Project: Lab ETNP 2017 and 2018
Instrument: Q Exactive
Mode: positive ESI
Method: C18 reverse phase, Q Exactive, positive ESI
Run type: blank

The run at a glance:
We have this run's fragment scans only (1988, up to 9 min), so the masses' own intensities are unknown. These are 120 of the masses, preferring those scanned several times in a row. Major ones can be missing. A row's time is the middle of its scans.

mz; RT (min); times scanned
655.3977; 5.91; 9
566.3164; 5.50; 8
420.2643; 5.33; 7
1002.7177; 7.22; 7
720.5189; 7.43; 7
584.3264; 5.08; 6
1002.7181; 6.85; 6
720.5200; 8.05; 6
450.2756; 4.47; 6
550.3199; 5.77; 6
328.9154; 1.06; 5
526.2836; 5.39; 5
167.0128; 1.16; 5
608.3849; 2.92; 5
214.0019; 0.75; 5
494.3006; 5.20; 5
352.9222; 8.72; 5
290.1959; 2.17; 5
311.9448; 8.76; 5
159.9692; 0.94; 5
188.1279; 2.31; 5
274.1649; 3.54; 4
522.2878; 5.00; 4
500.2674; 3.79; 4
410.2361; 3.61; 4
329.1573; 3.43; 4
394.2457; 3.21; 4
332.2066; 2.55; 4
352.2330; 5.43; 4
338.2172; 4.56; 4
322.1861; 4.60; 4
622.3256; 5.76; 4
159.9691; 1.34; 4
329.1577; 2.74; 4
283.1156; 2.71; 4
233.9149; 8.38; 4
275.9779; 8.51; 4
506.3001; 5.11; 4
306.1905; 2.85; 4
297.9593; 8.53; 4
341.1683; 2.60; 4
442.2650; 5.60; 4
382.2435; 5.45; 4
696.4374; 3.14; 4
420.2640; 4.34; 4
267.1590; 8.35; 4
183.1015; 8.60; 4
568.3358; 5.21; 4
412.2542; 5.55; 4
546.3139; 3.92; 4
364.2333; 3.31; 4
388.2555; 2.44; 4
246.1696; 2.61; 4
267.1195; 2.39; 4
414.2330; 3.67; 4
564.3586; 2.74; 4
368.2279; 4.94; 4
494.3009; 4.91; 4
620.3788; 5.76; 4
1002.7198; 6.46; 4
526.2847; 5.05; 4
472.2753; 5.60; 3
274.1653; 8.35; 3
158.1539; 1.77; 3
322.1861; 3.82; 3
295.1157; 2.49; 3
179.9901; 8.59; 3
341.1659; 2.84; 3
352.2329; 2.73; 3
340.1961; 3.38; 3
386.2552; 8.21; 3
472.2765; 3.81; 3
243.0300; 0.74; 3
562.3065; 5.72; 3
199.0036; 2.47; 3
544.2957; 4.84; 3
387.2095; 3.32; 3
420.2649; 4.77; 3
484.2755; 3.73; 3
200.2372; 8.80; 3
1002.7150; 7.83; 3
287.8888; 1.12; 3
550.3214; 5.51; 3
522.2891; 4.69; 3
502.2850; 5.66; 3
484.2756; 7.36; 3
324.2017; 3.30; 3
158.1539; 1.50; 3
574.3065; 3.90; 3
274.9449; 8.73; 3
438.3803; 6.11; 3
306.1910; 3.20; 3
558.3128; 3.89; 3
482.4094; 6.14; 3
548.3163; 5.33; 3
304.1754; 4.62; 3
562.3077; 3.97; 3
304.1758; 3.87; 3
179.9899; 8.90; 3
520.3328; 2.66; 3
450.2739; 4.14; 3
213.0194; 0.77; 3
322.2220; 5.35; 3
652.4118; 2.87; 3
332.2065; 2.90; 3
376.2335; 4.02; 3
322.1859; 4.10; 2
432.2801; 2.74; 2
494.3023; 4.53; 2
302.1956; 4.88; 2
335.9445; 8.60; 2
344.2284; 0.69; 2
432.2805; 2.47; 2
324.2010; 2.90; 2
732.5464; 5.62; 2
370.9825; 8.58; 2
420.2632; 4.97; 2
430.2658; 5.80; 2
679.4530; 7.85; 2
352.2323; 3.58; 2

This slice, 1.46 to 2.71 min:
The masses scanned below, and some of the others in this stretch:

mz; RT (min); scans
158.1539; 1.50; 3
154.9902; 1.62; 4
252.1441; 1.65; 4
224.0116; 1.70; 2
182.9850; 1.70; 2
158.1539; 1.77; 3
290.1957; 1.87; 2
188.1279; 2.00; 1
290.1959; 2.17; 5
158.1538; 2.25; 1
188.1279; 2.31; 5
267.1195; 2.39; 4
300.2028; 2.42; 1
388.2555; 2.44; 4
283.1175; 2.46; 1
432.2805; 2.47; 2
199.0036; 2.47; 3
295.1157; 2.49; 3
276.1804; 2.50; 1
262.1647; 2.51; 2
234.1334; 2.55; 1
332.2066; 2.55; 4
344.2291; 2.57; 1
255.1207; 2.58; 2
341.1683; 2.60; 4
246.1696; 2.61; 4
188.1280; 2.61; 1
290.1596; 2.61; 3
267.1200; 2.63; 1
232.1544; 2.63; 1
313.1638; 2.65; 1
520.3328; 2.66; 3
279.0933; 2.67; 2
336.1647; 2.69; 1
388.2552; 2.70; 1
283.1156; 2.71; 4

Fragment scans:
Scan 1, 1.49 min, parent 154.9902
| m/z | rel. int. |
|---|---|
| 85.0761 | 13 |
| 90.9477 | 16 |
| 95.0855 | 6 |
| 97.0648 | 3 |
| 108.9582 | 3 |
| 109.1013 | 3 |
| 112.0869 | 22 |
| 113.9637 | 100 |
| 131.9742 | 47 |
Likely iron adduct ion: FeC4H7N2O+.

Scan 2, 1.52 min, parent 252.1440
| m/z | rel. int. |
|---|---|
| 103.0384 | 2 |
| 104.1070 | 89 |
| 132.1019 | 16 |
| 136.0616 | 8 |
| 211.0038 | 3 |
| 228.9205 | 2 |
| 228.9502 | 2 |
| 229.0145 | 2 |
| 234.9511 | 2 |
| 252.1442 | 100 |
Ion C10H22NO6+, likely [M]+ of C10H22NO6; structure open.
Candidates for C10H22NO6 [M]+, with the chance of each: 20% C[N+](C)(C)CCOC(=O)C(O)C(O)C(O)CO (in silico); 80% other
Peaks: 252.1442: C10H22NO6+ precursor; 132.1019: C6H14NO2+; 104.1070: C5H14NO+

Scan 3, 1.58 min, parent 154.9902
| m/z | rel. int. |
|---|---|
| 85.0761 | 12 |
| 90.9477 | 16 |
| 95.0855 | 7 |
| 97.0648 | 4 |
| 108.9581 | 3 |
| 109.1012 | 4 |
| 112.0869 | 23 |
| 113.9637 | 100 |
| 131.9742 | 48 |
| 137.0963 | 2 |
Likely iron adduct ion: FeC4H7N2O+.

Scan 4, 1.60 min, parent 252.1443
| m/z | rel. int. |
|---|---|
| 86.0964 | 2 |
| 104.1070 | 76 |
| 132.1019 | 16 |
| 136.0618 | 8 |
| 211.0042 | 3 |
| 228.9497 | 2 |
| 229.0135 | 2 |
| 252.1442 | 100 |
Ion C10H22NO6+, likely [M]+ of C10H22NO6; structure open.
Candidates for C10H22NO6 [M]+, with the chance of each: 20% C[N+](C)(C)CCOC(=O)C(O)C(O)C(O)CO (in silico); 80% other
Peaks: 252.1442: C10H22NO6+ precursor; 132.1019: C6H14NO2+; 104.1070: C5H14NO+

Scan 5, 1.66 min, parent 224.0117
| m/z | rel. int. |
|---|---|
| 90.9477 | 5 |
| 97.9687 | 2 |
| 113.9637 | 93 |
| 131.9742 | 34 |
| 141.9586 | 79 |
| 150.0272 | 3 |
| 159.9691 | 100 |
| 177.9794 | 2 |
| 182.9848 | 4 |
Likely inorganic or metal-containing ion.

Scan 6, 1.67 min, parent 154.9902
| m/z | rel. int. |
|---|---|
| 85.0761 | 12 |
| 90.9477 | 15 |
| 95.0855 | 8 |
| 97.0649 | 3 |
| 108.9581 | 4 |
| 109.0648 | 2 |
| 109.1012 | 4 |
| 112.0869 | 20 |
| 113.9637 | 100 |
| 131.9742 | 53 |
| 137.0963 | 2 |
Likely iron adduct ion: FeC4H7N2O+.

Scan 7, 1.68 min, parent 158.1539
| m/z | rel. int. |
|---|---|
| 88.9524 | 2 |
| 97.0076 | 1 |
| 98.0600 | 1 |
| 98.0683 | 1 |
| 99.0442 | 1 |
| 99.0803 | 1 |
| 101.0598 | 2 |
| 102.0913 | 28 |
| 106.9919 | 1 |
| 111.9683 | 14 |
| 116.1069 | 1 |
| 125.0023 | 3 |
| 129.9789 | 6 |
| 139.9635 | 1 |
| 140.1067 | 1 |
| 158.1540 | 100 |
Ion C9H20NO+, likely [M+H]+ of C9H19NO; structure open.
Peaks: 158.1540: C9H20NO+ precursor; 102.0913: C5H12NO+

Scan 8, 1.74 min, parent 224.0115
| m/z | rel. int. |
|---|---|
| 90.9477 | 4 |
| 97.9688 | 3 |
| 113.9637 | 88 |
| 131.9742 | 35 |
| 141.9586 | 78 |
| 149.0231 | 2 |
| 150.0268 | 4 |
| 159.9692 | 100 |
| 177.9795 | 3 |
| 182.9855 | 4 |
Likely inorganic or metal-containing ion.

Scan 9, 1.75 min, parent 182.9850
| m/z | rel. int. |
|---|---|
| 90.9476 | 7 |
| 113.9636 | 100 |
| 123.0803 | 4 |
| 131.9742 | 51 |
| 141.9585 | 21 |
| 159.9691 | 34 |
Likely inorganic or metal-containing ion.

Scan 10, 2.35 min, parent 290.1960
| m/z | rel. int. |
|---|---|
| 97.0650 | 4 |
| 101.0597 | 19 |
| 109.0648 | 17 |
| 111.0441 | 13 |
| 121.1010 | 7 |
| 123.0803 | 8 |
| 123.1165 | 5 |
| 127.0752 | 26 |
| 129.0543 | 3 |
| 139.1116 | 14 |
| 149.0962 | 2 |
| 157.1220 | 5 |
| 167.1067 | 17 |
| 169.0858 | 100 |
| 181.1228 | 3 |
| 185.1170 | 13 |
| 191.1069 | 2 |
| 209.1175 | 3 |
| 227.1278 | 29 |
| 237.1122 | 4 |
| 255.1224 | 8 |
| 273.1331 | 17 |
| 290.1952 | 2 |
Best ion formula, uncertain: C14H28NO5+.

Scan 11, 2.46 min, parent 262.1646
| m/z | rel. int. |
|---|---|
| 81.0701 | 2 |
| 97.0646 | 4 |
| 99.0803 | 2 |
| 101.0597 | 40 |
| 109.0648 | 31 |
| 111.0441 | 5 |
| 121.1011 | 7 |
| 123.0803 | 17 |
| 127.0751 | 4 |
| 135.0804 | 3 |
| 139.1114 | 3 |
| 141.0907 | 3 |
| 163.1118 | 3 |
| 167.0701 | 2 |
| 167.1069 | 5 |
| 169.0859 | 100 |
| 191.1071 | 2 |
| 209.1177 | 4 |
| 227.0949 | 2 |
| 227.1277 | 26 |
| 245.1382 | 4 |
Ion C12H24NO5+, likely [M+NH4]+ of C12H20O5; structure open.
Peaks: 245.1382: C12H21O5+; 227.1277: C12H19O4+; 167.1069: C10H15O2+; 111.0441: C6H7O2+; 109.0648: C7H9O+; 101.0597: C5H9O2+

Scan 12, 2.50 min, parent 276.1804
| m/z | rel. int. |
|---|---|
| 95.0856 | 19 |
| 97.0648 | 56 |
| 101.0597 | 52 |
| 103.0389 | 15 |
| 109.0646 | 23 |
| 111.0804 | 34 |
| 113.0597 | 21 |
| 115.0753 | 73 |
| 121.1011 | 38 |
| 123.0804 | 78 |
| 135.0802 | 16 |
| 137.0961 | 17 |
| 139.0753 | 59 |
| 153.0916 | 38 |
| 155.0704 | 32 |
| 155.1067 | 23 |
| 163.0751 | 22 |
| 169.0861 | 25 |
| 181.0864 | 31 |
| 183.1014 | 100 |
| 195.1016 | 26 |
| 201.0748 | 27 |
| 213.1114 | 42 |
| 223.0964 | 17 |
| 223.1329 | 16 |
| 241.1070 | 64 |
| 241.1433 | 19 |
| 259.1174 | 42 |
Ion C13H26NO5+, likely [M+NH4]+ of C13H22O5; structure open.
Peaks: 241.1433: C13H21O4+; 223.1329: C13H19O3+; 213.1114: C11H17O4+; 195.1016: C11H15O3+; 183.1014: C10H15O3+; 181.0864: C10H13O3+; 163.0751: C10H11O2+; 155.1067: C9H15O2+; 135.0802: C9H11O+; 115.0753: C6H11O2+; 113.0597: C6H9O2+; 111.0804: C7H11O+; 109.0646: C7H9O+; 103.0389: C4H7O3+; 101.0597: C5H9O2+; 97.0648: C6H9O+; 95.0856: C7H11+

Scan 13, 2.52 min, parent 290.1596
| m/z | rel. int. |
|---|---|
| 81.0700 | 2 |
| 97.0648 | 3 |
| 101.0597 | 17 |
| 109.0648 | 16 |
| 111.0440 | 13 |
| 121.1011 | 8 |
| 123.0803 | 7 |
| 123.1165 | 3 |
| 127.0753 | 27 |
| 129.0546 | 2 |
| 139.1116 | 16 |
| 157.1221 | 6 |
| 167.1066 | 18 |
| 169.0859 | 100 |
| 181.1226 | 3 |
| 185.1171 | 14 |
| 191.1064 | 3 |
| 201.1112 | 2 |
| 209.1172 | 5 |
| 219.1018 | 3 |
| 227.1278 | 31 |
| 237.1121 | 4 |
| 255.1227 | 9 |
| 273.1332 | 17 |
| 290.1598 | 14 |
Ion C13H24NO6+, likely [M+NH4]+ of C13H20O6; structure open.
Candidates for C13H20O6 [M+NH4]+, with the chance of each: 5% 6,8-dioxotridecanedioic acid, O=C(O)CCCCC(=O)CC(=O)CCCCC(=O)O; 3% CCC1CC(=O)OC(C)CC(=O)OC(C)CC(=O)O1; 3% CC(C)(CC(=O)CC(=O)CC(C)(C)C(=O)O)C(=O)O (in silico); 89% other
Peaks: 290.1598: C13H24NO6+ precursor; 273.1332: C13H21O6+; 255.1227: C13H19O5+; 237.1121: C13H17O4+; 227.1278: C12H19O4+; 209.1172: C12H17O3+; 185.1171: C10H17O3+; 167.1066: C10H15O2+; 157.1221: C9H17O2+; 139.1116: C9H15O+; 111.0440: C6H7O2+; 109.0648: C7H9O+; 101.0597: C5H9O2+

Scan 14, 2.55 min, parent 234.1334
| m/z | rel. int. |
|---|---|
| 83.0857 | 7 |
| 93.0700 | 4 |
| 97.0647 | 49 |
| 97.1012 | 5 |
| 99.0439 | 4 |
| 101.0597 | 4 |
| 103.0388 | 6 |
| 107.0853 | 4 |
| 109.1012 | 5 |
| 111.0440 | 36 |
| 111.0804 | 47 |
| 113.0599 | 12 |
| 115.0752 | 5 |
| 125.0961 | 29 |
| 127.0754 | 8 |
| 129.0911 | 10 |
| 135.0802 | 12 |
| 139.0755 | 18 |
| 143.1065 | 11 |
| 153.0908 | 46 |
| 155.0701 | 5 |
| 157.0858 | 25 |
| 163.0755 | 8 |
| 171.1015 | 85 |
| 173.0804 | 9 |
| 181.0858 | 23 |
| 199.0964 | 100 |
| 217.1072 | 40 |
The ion is C10H20NO5+.
Peaks: 217.1072: C10H17O5+; 199.0964: C10H15O4+; 181.0858: C10H13O3+; 173.0804: C8H13O4+; 171.1015: C9H15O3+; 163.0755: C10H11O2+; 157.0858: C8H13O3+; 155.0701: C8H11O3+; 143.1065: C8H15O2+; 135.0802: C9H11O+; 129.0911: C7H13O2+; 115.0752: C6H11O2+; 113.0599: C6H9O2+; 111.0804: C7H11O+; 111.0440: C6H7O2+; 109.1012: C8H13+; 107.0853: C8H11+; 103.0388: C4H7O3+; 99.0439: C5H7O2+; 97.1012: C7H13+; 97.0647: C6H9O+; 93.0700: C7H9+; 83.0857: C6H11+

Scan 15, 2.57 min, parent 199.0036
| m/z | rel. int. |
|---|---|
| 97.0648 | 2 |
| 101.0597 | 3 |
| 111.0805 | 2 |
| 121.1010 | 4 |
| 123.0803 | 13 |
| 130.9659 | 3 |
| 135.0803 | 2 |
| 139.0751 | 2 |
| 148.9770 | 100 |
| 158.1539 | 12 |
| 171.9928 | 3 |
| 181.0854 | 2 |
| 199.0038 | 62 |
Likely inorganic or metal-containing ion.

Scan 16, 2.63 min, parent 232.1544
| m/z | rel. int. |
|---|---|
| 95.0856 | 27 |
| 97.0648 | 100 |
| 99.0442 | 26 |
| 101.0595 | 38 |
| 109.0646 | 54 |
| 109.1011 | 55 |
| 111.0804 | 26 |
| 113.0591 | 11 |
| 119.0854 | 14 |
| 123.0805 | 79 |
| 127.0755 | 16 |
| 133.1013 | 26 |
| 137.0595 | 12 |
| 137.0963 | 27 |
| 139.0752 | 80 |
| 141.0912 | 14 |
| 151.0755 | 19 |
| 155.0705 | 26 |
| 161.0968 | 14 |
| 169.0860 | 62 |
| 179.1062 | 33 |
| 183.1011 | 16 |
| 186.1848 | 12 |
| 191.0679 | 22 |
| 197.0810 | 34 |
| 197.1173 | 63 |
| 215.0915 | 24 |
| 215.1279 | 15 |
Ion C11H22NO4+, likely [M+NH4]+ of C11H18O4; structure open.
Peaks: 215.1279: C11H19O4+; 197.1173: C11H17O3+; 183.1011: C10H15O3+; 179.1062: C11H15O2+; 161.0968: C11H13O+; 155.0705: C8H11O3+; 151.0755: C9H11O2+; 137.0595: C8H9O2+; 133.1013: C10H13+; 119.0854: C9H11+; 113.0591: C6H9O2+; 111.0804: C7H11O+; 109.1011: C8H13+; 109.0646: C7H9O+; 101.0595: C5H9O2+; 99.0442: C5H7O2+; 97.0648: C6H9O+; 95.0856: C7H11+

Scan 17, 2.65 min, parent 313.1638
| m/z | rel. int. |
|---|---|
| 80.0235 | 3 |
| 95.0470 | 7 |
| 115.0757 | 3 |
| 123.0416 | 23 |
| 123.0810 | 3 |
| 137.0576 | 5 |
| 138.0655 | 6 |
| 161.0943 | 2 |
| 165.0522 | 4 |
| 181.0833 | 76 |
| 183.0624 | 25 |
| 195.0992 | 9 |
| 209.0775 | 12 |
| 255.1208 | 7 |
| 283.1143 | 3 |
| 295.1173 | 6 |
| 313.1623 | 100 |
Ion C14H26NaO6+, likely [M+Na]+ of C14H26O6; structure open.
Peaks: 313.1623: C14H26NaO6+ precursor; 283.1143: C12H20NaO6+; 255.1208: C11H20NaO5+; 209.0775: C9H14NaO4+; 195.0992: C9H16NaO3+; 183.0624: C7H12NaO4+; 181.0833: C8H14NaO3+; 165.0522: C7H10NaO3+; 137.0576: C6H10NaO2+; 123.0416: C5H8NaO2+; 95.0470: C4H8NaO+

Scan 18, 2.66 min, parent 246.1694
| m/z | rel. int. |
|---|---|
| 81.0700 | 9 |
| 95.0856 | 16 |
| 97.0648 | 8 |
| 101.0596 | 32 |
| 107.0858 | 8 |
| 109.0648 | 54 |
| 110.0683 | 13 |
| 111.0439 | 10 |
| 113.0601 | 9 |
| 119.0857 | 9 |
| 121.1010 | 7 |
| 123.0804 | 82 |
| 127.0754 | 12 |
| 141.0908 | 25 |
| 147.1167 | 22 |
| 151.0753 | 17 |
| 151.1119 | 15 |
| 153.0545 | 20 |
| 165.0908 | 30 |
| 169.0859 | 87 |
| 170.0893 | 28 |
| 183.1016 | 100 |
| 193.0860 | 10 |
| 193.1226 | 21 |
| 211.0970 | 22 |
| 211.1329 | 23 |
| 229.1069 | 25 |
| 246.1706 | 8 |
Ion C12H24NO4+, likely [M+NH4]+ of C12H20O4; structure open.
Peaks: 246.1706: C12H24NO4+ precursor; 211.1329: C12H19O3+; 193.1226: C12H17O2+; 183.1016: C10H15O3+; 165.0908: C10H13O2+; 151.1119: C10H15O+; 151.0753: C9H11O2+; 147.1167: C11H15+; 119.0857: C9H11+; 113.0601: C6H9O2+; 111.0439: C6H7O2+; 109.0648: C7H9O+; 107.0858: C8H11+; 101.0596: C5H9O2+; 97.0648: C6H9O+; 95.0856: C7H11+; 81.0700: C6H9+

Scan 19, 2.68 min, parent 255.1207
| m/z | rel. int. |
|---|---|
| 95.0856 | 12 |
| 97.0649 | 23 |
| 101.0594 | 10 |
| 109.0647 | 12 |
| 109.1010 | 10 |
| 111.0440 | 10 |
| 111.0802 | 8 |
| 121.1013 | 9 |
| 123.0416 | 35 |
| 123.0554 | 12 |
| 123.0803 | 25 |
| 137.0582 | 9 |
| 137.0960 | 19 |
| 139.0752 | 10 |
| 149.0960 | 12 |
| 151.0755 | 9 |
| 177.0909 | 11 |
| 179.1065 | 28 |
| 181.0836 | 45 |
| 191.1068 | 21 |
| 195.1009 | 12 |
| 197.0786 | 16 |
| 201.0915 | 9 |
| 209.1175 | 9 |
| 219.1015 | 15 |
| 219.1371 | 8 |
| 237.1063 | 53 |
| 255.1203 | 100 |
Ion C11H20NaO5+, likely [M+Na]+ of C11H20O5; structure open. A better scan would help confirm this.
Peaks: 255.1203: C11H20NaO5+ precursor; 197.0786: C8H14NaO4+; 195.1009: C11H15O3+; 181.0836: C8H14NaO3+; 179.1065: C11H15O2+; 177.0909: C11H13O2+; 151.0755: C9H11O2+; 149.0960: C10H13O+; 137.0582: C6H10NaO2+; 123.0416: C5H8NaO2+; 111.0802: C7H11O+; 111.0440: C6H7O2+; 109.1010: C8H13+; 109.0647: C7H9O+; 101.0594: C5H9O2+; 97.0649: C6H9O+; 95.0856: C7H11+

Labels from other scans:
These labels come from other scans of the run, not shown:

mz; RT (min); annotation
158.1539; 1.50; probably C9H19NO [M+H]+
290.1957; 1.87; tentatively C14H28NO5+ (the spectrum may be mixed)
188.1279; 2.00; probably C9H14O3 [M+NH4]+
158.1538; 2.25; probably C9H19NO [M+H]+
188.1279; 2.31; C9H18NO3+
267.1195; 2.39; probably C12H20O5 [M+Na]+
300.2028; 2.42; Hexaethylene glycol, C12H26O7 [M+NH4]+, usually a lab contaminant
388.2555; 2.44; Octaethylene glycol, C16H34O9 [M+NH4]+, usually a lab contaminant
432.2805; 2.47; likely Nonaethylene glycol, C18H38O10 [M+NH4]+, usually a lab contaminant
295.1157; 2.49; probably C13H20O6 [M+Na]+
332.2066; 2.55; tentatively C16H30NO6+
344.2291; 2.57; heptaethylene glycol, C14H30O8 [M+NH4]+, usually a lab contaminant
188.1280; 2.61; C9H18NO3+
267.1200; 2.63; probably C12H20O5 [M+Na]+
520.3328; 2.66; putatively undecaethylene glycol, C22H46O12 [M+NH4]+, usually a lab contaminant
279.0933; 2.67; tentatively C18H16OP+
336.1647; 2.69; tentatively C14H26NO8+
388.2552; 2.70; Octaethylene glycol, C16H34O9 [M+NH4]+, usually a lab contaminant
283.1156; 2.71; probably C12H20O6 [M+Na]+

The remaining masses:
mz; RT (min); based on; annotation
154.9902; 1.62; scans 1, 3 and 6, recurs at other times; probably an iron adduct ion (perhaps background, or a peak's tail)
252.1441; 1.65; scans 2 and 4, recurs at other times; probably C10H22NO6 [M]+ (perhaps background, or a peak's tail)
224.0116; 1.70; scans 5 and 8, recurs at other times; probably an inorganic or metal-containing ion (perhaps background, or a peak's tail)
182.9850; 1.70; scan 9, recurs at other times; probably an inorganic or metal-containing ion (perhaps background, or a peak's tail)
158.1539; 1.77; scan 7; probably C9H19NO [M+H]+
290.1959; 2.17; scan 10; tentatively C14H28NO5+
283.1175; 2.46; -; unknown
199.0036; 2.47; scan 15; probably an inorganic or metal-containing ion
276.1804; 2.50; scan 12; probably C13H22O5 [M+NH4]+
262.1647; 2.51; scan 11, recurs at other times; probably C12H20O5 [M+NH4]+ (perhaps background, or a peak's tail)
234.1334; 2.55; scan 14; C10H20NO5+
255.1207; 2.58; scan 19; probably C11H20O5 [M+Na]+
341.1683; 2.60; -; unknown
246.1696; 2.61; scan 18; probably C12H20O4 [M+NH4]+
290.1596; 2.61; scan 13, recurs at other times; probably C13H20O6 [M+NH4]+ (perhaps background, or a peak's tail)
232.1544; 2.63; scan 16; probably C11H18O4 [M+NH4]+
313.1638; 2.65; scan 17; probably C14H26O6 [M+Na]+